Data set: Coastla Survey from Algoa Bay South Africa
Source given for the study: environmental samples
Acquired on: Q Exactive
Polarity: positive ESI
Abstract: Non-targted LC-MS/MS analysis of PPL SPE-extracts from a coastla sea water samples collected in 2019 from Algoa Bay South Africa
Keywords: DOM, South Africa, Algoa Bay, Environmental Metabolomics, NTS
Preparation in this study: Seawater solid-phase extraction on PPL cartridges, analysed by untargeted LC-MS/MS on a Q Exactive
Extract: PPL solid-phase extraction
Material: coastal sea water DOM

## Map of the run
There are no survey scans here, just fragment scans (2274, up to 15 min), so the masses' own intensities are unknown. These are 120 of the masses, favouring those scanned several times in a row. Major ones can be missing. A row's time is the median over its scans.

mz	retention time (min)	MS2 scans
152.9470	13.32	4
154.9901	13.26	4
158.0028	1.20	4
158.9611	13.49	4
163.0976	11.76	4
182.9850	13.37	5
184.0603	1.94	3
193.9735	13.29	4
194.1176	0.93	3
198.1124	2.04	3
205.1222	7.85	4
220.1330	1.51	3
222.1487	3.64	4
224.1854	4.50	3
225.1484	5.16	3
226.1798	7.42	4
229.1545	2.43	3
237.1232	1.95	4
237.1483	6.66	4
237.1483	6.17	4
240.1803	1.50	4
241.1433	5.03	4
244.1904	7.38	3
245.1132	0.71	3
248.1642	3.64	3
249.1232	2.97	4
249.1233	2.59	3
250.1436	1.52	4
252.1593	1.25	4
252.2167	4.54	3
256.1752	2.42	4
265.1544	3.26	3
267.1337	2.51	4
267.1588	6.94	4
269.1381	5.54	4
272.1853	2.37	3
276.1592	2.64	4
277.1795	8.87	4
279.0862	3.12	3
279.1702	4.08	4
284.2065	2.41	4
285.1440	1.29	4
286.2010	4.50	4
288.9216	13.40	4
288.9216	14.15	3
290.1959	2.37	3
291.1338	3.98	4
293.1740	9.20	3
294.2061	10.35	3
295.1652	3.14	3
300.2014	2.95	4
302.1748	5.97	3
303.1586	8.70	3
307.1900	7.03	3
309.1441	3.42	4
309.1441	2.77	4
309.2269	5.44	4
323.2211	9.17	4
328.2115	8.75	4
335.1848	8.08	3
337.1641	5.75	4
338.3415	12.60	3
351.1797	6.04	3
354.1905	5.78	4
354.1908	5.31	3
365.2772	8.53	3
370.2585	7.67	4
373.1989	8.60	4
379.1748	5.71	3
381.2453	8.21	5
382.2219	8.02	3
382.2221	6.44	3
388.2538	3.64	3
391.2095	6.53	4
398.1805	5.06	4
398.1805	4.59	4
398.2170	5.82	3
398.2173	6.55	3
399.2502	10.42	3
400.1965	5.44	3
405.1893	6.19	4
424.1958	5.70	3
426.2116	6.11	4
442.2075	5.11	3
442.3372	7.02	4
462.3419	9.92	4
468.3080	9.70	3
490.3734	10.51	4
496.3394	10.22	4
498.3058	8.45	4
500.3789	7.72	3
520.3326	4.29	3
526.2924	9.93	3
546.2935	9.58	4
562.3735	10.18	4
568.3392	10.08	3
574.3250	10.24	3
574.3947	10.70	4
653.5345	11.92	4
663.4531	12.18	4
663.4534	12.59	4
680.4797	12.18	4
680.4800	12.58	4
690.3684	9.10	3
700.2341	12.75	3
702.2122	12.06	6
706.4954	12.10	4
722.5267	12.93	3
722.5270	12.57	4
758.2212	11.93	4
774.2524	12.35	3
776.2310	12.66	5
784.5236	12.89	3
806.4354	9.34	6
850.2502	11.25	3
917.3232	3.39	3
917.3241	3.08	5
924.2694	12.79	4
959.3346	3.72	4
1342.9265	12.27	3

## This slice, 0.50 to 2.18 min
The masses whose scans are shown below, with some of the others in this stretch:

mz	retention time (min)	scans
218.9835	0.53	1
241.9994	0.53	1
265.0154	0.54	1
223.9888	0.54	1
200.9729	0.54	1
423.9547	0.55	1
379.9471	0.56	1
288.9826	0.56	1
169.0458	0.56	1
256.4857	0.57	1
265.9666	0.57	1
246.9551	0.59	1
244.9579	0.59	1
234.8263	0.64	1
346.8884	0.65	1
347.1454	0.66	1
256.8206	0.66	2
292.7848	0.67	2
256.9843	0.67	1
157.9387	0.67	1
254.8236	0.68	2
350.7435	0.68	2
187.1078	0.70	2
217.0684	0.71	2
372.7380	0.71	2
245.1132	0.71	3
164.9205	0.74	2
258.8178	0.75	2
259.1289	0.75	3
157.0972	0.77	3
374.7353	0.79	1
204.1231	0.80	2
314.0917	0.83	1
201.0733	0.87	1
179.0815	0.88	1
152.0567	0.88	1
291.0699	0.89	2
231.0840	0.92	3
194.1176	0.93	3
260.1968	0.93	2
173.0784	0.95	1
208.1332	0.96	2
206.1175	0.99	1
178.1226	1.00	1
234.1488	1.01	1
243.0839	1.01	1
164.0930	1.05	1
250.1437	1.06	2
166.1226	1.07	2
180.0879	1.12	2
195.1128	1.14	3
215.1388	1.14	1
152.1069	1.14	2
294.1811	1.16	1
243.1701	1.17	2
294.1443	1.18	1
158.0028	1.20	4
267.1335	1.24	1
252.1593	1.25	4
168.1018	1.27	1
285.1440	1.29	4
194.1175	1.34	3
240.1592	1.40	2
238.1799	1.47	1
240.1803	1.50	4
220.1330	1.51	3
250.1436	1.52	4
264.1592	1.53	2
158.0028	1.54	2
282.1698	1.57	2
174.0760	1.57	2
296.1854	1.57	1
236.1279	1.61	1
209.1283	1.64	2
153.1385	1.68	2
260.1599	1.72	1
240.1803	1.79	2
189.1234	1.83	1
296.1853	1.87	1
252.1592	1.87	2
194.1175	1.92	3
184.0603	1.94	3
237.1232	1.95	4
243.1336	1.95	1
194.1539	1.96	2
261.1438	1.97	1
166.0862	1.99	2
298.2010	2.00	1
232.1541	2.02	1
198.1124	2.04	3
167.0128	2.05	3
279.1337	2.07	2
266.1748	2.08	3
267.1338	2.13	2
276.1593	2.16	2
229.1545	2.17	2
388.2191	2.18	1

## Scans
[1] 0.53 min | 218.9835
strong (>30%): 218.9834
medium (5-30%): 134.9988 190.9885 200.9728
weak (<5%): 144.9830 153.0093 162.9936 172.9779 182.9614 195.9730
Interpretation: Likely inorganic or metal-containing ion. This scan alone may not settle the call.

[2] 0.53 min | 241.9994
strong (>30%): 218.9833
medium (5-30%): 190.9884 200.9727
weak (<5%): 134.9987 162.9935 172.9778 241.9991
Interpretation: Likely inorganic or metal-containing ion.

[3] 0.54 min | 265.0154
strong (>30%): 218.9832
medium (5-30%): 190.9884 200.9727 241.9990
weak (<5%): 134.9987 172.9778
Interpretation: Likely metal adduct ion.

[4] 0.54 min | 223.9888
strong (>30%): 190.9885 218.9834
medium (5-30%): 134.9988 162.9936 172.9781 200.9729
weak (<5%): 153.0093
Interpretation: Likely metal adduct ion.

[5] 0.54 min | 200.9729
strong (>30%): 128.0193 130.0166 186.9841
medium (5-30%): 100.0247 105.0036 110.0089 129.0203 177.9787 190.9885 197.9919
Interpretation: Probably not a sample metabolite as such: calcium adduct ion, CaC8H3NO3+. This scan alone may not settle the call.

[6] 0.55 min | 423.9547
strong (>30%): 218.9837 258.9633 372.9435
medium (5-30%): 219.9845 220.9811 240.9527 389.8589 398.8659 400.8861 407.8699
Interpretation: Likely inorganic or metal-containing ion.

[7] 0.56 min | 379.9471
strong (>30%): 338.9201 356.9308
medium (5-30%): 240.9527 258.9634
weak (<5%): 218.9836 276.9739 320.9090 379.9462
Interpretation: Likely inorganic or metal-containing ion.

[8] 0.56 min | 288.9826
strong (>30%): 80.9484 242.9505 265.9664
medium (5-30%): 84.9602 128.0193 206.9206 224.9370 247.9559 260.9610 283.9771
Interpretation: Likely inorganic or metal-containing ion.

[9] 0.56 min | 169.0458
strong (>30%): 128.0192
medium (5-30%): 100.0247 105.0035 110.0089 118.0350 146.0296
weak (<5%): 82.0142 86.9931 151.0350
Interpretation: Probably not a sample metabolite as such: magnesium adduct ion, MgC5H9N2O3+.

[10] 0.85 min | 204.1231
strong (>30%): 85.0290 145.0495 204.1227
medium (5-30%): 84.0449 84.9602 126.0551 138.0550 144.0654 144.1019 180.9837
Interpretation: Acetylcarnitine, CC(=O)OC(CC(=O)O)C[N+](C)(C)C; C9H18NO4, [M]+. No standard was run.
Possible structures for C9H18NO4 [M]+ (probability): 0.92 Acetylcarnitine, CC(=O)OC(CC(=O)O)C[N+](C)(C)C; 0.08 other
Peak formulas, by exact mass: 84.0449 = C4H6NO+; 85.0290 = C4H5O2+ acylcarnitine marker; 126.0551 = C6H8NO2+; 138.0550 = C7H8NO2+; 144.0654 = C6H10NO3+; 144.1019 = C7H14NO2+; 145.0495 = C6H9O4+; 204.1227 = precursor

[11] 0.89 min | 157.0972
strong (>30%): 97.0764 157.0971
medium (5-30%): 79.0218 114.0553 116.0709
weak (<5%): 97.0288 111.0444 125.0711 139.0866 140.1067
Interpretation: Composition C7H13N2O2+; not identified further. May be an in-source fragment.
Peak formulas, by exact mass: 97.0288 = C5H5O2+; 97.0764 = C5H9N2+; 111.0444 = C6H7O2+; 114.0553 = C5H8NO2+; 116.0709 = C5H10NO2+; 125.0711 = C6H9N2O+; 157.0971 = precursor

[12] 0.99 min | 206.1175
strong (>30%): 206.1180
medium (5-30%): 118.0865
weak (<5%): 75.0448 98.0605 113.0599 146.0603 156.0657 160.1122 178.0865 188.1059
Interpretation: Composition C12H16NO2+; not identified further.
Peak formulas, by exact mass: 75.0448 = C3H7O2+; 98.0605 = C5H8NO+; 113.0599 = C6H9O2+; 118.0865 = C5H12NO2+; 146.0603 = C9H8NO+; 160.1122 = C11H14N+; 178.0865 = C10H12NO2+; 206.1180 = precursor

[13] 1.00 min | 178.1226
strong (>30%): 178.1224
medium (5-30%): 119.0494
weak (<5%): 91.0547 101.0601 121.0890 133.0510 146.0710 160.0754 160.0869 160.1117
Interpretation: Ion C11H16NO+, likely [M+H]+ of C11H15NO; structure open.
Peak formulas, by exact mass: 91.0547 = C7H7+; 119.0494 = C8H7O+; 121.0890 = C8H11N+•; 160.1117 = C11H14N+; 178.1224 = precursor

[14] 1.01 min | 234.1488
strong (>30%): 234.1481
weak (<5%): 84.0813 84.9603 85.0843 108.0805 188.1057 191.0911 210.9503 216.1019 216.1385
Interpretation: Composition C14H20NO2+; not identified further.

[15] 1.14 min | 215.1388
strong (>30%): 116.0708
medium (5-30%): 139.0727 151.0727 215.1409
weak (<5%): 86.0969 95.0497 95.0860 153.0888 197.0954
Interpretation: Ion C10H19N2O3+, likely [M+H]+ of C10H18N2O3; structure open. Likely class: Carboxylic acids and derivatives.
Possible structures for C10H18N2O3 [M+H]+ (probability): 0.08 1-[2-(propan-2-ylamino)acetyl]pyrrolidine-2-carboxylic acid, CC(C)NCC(=O)N1CCCC1C(=O)O; 0.05 Valylproline, CC(C)C(N)C(=O)N1CCCC1C(=O)O; 0.87 other
Peak formulas, by exact mass: 116.0708 = C5H10NO2+; 215.1409 = precursor

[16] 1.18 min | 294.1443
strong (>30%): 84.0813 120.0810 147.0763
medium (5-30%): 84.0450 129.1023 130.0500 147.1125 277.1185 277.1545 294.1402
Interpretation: Level 3: C14H19N3O4 | [M+H]+ | Phe-Gln or isomer | NC(=O)CCC(NC(=O)C(N)Cc1ccccc1)C(=O)O.
Peak formulas, by exact mass: 84.0450 = C4H6NO+; 84.0813 = C5H10N+; 120.0810 = C8H10N+; 129.1023 = C6H13N2O+; 130.0500 = C5H8NO3+; 147.0763 = C5H11N2O3+; 147.1125 = C6H15N2O2+; 277.1185 = C14H17N2O4+

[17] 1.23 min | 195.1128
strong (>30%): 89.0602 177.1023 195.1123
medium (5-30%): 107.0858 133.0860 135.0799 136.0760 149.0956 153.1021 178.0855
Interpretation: Composition C10H15N2O2+; not identified further.
Peak formulas, by exact mass: 107.0858 = C8H11+; 135.0799 = C9H11O+; 136.0760 = C8H10NO+; 153.1021 = C8H13N2O+; 177.1023 = C10H13N2O+; 195.1123 = precursor

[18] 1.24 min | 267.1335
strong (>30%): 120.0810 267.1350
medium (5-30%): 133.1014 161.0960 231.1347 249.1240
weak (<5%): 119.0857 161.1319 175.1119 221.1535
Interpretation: Ion C13H19N2O4+, likely [M+H]+ of C13H18N2O4; structure open. Likely class: Carboxylic acids and derivatives.
Peak formulas, by exact mass: 119.0857 = C9H11+; 120.0810 = C8H10N+; 161.0960 = C11H13O+; 161.1319 = C12H17+; 175.1119 = C12H15O+; 249.1240 = C13H17N2O3+; 267.1350 = precursor

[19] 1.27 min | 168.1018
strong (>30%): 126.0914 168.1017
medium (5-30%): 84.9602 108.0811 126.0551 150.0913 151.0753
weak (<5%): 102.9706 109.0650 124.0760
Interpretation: Ion C9H14NO2+, likely [M+H]+ of C9H13NO2; structure open.
Peak formulas, by exact mass: 108.0811 = C7H10N+; 126.0551 = C6H8NO2+; 126.0914 = C7H12NO+; 150.0913 = C9H12NO+; 151.0753 = C9H11O2+; 168.1017 = precursor

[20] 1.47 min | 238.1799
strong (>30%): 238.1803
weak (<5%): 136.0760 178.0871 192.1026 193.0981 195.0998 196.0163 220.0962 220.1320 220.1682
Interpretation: Best ion formula, uncertain: C14H24NO2+.

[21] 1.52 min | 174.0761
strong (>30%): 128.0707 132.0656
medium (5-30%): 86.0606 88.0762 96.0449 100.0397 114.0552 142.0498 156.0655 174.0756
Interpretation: Ion C7H12NO4+, likely [M+H]+ of C7H11NO4; structure open. Likely class: Carboxylic acids and derivatives.
Peak formulas, by exact mass: 86.0606 = C4H8NO+; 88.0762 = C4H10NO+; 96.0449 = C5H6NO+; 100.0397 = C4H6NO2+; 114.0552 = C5H8NO2+; 128.0707 = C6H10NO2+; 132.0656 = C5H10NO3+; 142.0498 = C6H8NO3+; 156.0655 = C7H10NO3+; 174.0756 = precursor

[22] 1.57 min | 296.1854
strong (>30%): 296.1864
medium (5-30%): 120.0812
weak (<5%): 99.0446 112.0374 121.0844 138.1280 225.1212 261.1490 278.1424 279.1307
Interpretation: Composition C16H26NO4+; not identified further.
Peak formulas, by exact mass: 99.0446 = C5H7O2+; 120.0812 = C8H10N+; 138.1280 = C9H16N+; 261.1490 = C16H21O3+; 296.1864 = precursor

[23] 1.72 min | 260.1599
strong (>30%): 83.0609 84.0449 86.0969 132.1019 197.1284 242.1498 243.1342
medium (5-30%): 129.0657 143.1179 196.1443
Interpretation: Ion C11H22N3O4+, likely [M+H]+ of C11H21N3O4; structure open. Likely class: Carboxylic acids and derivatives.
Possible structures for C11H21N3O4 [M+H]+ (probability): 0.10 Gln-Ile, CCC(C)C(NC(=O)C(N)CCC(N)=O)C(=O)O; 0.06 Gln-Leu, CC(C)CC(NC(=O)C(N)CCC(N)=O)C(=O)O; 0.84 other
Peak formulas, by exact mass: 83.0609 = C4H7N2+; 84.0449 = C4H6NO+; 86.0969 = C5H12N+; 129.0657 = C5H9N2O2+; 132.1019 = C6H14NO2+; 143.1179 = C7H15N2O+; 196.1443 = C10H18N3O+; 197.1284 = C10H17N2O2+; 242.1498 = C11H20N3O3+; 243.1342 = C11H19N2O4+

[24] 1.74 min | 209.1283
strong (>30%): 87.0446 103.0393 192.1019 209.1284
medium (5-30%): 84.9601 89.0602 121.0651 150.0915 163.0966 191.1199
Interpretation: Composition C11H17N2O2+; not identified further.
Peak formulas, by exact mass: 87.0446 = C4H7O2+; 121.0651 = C8H9O+; 150.0915 = C9H12NO+; 192.1019 = C11H14NO2+; 209.1284 = precursor

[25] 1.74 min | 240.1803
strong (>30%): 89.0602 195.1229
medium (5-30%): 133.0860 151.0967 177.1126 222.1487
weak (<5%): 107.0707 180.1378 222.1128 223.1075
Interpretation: Ion C10H26NO5+, likely [M+NH4]+ of C10H22O5; structure open. Likely class: Organooxygen compounds.
Possible structures for C10H22O5 [M+NH4]+ (probability): 0.43 3,6,9,12-Tetraoxatetradecan-1-ol, CCOCCOCCOCCOCCO; 0.57 other
Peak formulas, by exact mass: 89.0602 = C4H9O2+; 107.0707 = C4H11O3+; 151.0967 = C6H15O4+; 177.1126 = C8H17O4+; 195.1229 = C8H19O5+

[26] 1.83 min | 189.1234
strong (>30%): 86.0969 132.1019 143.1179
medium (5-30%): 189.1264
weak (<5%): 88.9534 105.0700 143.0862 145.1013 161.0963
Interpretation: Ion C8H17N2O3+, likely [M+H]+ of C8H16N2O3; structure open. Likely class: Carboxylic acids and derivatives.
Possible structures for C8H16N2O3 [M+H]+ (probability): 0.15 Gly-Ile, CCC(C)C(NC(=O)CN)C(=O)O; 0.12 Gly-Leu, CC(C)CC(NC(=O)CN)C(=O)O; 0.73 other
Peak formulas, by exact mass: 86.0969 = C5H12N+; 132.1019 = C6H14NO2+; 143.1179 = C7H15N2O+

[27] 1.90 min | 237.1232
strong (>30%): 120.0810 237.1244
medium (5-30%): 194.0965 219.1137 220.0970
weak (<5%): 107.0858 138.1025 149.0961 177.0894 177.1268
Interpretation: Ion C12H17N2O3+, likely [M+H]+ of C12H16N2O3; structure open.
Peak formulas, by exact mass: 120.0810 = C8H10N+; 149.0961 = C10H13O+; 219.1137 = C12H15N2O2+; 220.0970 = C12H14NO3+; 237.1244 = precursor

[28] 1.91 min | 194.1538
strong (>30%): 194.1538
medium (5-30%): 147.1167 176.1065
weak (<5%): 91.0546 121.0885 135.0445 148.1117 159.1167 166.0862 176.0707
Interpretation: Composition C12H20NO+; not identified further.
Peak formulas, by exact mass: 91.0546 = C7H7+; 147.1167 = C11H15+; 148.1117 = C10H14N+; 159.1167 = C12H15+; 194.1538 = precursor

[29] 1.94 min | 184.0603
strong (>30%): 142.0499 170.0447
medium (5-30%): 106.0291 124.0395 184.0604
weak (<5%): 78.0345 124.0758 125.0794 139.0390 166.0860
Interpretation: Composition C8H10NO4+; not identified further.
Peak formulas, by exact mass: 106.0291 = C6H4NO+; 124.0395 = C6H6NO2+; 139.0390 = C7H7O3+; 142.0499 = C6H8NO3+; 170.0447 = C7H8NO4+; 184.0604 = precursor

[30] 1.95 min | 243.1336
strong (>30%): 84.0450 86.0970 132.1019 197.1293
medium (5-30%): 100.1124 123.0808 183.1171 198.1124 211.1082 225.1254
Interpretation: Composition C11H19N2O4+; not identified further. Likely class: Carboxylic acids and derivatives.
Peak formulas, by exact mass: 84.0450 = C4H6NO+; 86.0970 = C5H12N+; 100.1124 = C6H14N+; 123.0808 = C8H11O+; 132.1019 = C6H14NO2+; 197.1293 = C10H17N2O2+; 198.1124 = C10H16NO3+; 211.1082 = C10H15N2O3+

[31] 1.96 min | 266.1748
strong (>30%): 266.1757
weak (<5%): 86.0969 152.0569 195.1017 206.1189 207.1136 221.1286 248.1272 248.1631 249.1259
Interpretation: Best ion formula, uncertain: C15H24NO3+.

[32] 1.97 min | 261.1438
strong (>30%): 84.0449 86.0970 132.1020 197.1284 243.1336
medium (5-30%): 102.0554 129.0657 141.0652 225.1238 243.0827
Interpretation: Composition C11H21N2O5+; not identified further. Likely class: Carboxylic acids and derivatives.
Peak formulas, by exact mass: 84.0449 = C4H6NO+; 86.0970 = C5H12N+; 102.0554 = C4H8NO2+; 129.0657 = C5H9N2O2+; 132.1020 = C6H14NO2+; 141.0652 = C6H9N2O2+; 197.1284 = C10H17N2O2+; 225.1238 = C11H17N2O3+; 243.1336 = C11H19N2O4+

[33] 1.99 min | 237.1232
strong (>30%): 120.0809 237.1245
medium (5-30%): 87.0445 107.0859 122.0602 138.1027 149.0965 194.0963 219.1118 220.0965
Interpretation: Ion C12H17N2O3+, likely [M+H]+ of C12H16N2O3; structure open.
Peak formulas, by exact mass: 87.0445 = C4H7O2+; 107.0859 = C8H11+; 120.0809 = C8H10N+; 122.0602 = C7H8NO+; 149.0965 = C10H13O+; 220.0965 = C12H14NO3+; 237.1245 = precursor

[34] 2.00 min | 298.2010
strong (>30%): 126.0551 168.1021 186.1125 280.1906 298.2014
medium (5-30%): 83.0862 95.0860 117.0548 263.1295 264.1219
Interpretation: Composition C16H28NO4+; not identified further.
Peak formulas, by exact mass: 83.0862 = C6H11+; 95.0860 = C7H11+; 117.0548 = C5H9O3+; 126.0551 = C6H8NO2+; 168.1021 = C9H14NO2+; 186.1125 = C9H16NO3+; 280.1906 = C16H26NO3+; 298.2014 = precursor

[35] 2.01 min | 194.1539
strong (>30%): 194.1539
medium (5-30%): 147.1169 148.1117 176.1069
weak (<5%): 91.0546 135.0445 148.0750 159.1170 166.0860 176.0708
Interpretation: Ion C12H20NO+, likely [M+H]+ of C12H19NO; structure open.
Peak formulas, by exact mass: 91.0546 = C7H7+; 147.1169 = C11H15+; 148.1117 = C10H14N+; 159.1170 = C12H15+; 194.1539 = precursor

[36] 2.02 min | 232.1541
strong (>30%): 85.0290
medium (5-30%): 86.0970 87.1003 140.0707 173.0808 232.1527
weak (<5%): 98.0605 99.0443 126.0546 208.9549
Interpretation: Level 3: CAR 4:0 | C11H21NO4 | [M+H]+.
Peak formulas, by exact mass: 85.0290 = C4H5O2+; 86.0970 = C5H12N+; 173.0808 = C8H13O4+; 232.1527 = precursor

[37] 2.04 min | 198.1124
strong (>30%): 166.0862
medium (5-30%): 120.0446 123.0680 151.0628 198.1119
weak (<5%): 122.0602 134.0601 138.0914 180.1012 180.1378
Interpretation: Ion C10H16NO3+, likely [M+H]+ of C10H15NO3; structure open.
Peak formulas, by exact mass: 120.0446 = C7H6NO+; 122.0602 = C7H8NO+; 151.0628 = C8H9NO2+•; 166.0862 = C9H12NO2+; 198.1119 = precursor

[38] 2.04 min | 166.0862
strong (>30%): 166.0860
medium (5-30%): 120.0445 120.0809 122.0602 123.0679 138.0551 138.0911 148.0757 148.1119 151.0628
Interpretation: Composition C9H12NO2+; not identified further.
Peak formulas, by exact mass: 120.0445 = C7H6NO+; 120.0809 = C8H10N+; 122.0602 = C7H8NO+; 123.0679 = C7H9NO+•; 138.0551 = C7H8NO2+; 138.0911 = C8H12NO+; 148.0757 = C9H10NO+; 151.0628 = C8H9NO2+•; 166.0860 = precursor

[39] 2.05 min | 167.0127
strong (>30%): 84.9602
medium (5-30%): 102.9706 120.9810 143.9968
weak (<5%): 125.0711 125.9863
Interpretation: Likely inorganic or metal-containing ion.

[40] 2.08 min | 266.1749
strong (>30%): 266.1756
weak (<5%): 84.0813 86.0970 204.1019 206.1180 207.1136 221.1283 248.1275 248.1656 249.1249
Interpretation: Ion C15H24NO3+, likely [M+H]+ of C15H23NO3; structure open.
Possible structures for C15H23NO3 [M+H]+ (probability): 0.14 CC12CCC(C(=O)N3CCCCC3)(OC1=O)C2(C)C; 0.86 other
Peak formulas, by exact mass: 84.0813 = C5H10N+; 86.0970 = C5H12N+; 204.1019 = C12H14NO2+; 206.1180 = C12H16NO2+; 248.1656 = C15H22NO2+; 266.1756 = precursor

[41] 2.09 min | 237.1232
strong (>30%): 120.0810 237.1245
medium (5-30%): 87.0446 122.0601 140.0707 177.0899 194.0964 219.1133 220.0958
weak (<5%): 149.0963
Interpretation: Ion C12H17N2O3+, likely [M+H]+ of C12H16N2O3; structure open.
Possible structures for C12H16N2O3 [M+H]+ (probability): 0.44 Cyclobarbital, CCC1(C2=CCCCC2)C(=O)NC(=O)NC1=O; 0.05 beta-Ala-Phe, NCCC(=O)NC(Cc1ccccc1)C(=O)O; 0.51 other
Peak formulas, by exact mass: 87.0446 = C4H7O2+; 120.0810 = C8H10N+; 122.0601 = C7H8NO+; 140.0707 = C7H10NO2+; 149.0963 = C10H13O+; 219.1133 = C12H15N2O2+; 237.1245 = precursor

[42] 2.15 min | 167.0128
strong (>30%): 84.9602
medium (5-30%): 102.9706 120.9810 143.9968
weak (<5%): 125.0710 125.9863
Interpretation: Likely inorganic or metal-containing ion.

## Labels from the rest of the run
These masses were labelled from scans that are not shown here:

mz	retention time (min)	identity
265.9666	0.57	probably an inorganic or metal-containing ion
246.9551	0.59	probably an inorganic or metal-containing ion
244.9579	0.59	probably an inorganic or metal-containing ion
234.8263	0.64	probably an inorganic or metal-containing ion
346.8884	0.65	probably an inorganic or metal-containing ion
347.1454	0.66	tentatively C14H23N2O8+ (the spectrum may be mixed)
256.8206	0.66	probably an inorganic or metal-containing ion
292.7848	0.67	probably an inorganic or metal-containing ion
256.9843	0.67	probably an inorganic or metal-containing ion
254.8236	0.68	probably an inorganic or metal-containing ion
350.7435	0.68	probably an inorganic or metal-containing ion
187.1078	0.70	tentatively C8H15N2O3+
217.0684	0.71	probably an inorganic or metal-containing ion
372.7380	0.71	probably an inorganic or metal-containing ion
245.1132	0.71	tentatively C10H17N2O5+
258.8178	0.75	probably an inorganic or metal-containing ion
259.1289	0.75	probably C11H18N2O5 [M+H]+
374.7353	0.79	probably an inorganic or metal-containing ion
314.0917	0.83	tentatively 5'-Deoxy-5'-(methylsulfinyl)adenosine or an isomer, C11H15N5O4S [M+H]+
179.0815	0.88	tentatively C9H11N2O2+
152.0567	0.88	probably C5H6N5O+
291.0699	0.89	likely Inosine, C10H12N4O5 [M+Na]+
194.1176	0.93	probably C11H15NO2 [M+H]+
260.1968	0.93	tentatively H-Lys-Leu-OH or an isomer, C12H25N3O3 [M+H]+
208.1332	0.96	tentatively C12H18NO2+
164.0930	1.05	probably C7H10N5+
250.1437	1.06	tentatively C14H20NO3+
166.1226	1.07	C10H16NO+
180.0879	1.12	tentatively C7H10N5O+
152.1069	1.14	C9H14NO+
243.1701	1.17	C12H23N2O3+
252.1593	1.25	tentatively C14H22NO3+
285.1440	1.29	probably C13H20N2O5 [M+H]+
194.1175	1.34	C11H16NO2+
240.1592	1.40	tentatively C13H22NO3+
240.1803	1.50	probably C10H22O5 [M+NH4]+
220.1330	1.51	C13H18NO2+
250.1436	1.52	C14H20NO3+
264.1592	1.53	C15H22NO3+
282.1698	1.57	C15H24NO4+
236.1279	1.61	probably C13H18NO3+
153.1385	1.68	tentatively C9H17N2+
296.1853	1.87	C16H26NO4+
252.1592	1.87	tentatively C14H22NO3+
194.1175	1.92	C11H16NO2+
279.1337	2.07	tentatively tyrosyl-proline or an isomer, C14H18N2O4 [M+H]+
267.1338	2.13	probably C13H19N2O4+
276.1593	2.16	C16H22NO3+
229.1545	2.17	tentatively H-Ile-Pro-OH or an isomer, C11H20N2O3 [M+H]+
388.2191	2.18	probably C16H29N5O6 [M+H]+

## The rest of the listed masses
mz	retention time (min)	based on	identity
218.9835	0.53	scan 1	probably an inorganic or metal-containing ion
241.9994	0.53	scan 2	probably an inorganic or metal-containing ion
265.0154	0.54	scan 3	probably a metal adduct ion
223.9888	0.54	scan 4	probably a metal adduct ion
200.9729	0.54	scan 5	probably a calcium adduct ion
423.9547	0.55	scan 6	probably an inorganic or metal-containing ion
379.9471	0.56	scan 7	probably an inorganic or metal-containing ion
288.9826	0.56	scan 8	probably an inorganic or metal-containing ion
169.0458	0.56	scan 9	probably a magnesium adduct ion
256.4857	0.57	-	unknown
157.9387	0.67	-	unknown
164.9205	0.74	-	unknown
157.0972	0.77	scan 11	C7H13N2O2+
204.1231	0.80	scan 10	Acetylcarnitine, C9H18NO4 [M]+
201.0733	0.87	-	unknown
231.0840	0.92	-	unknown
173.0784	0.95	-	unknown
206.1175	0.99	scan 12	C12H16NO2+
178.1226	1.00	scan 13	probably C11H15NO [M+H]+
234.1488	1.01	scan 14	probably C14H20NO2+
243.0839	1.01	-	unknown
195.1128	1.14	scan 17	C10H15N2O2+
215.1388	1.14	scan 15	probably C10H18N2O3 [M+H]+
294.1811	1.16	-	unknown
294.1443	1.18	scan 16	tentatively Phe-Gln or an isomer, C14H19N3O4 [M+H]+
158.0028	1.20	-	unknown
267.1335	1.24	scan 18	probably C13H18N2O4 [M+H]+
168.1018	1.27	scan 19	probably C9H13NO2 [M+H]+
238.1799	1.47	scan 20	tentatively C14H24NO2+
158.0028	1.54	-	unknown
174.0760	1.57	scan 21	probably C7H11NO4 [M+H]+
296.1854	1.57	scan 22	C16H26NO4+
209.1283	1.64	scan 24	C11H17N2O2+
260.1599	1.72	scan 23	probably C11H21N3O4 [M+H]+
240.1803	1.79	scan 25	probably C10H22O5 [M+NH4]+
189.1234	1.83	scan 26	probably C8H16N2O3 [M+H]+
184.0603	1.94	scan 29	C8H10NO4+
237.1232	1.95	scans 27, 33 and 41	probably C12H16N2O3 [M+H]+
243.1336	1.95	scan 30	C11H19N2O4+
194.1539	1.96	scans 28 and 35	probably C12H19NO [M+H]+
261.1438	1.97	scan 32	C11H21N2O5+
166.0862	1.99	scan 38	C9H12NO2+
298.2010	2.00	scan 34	C16H28NO4+
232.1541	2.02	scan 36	CAR 4:0, C11H21NO4 [M+H]+
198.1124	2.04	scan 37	probably C10H15NO3 [M+H]+
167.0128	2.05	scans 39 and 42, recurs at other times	probably an inorganic or metal-containing ion (perhaps background, or a peak's tail)
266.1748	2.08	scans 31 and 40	probably C15H23NO3 [M+H]+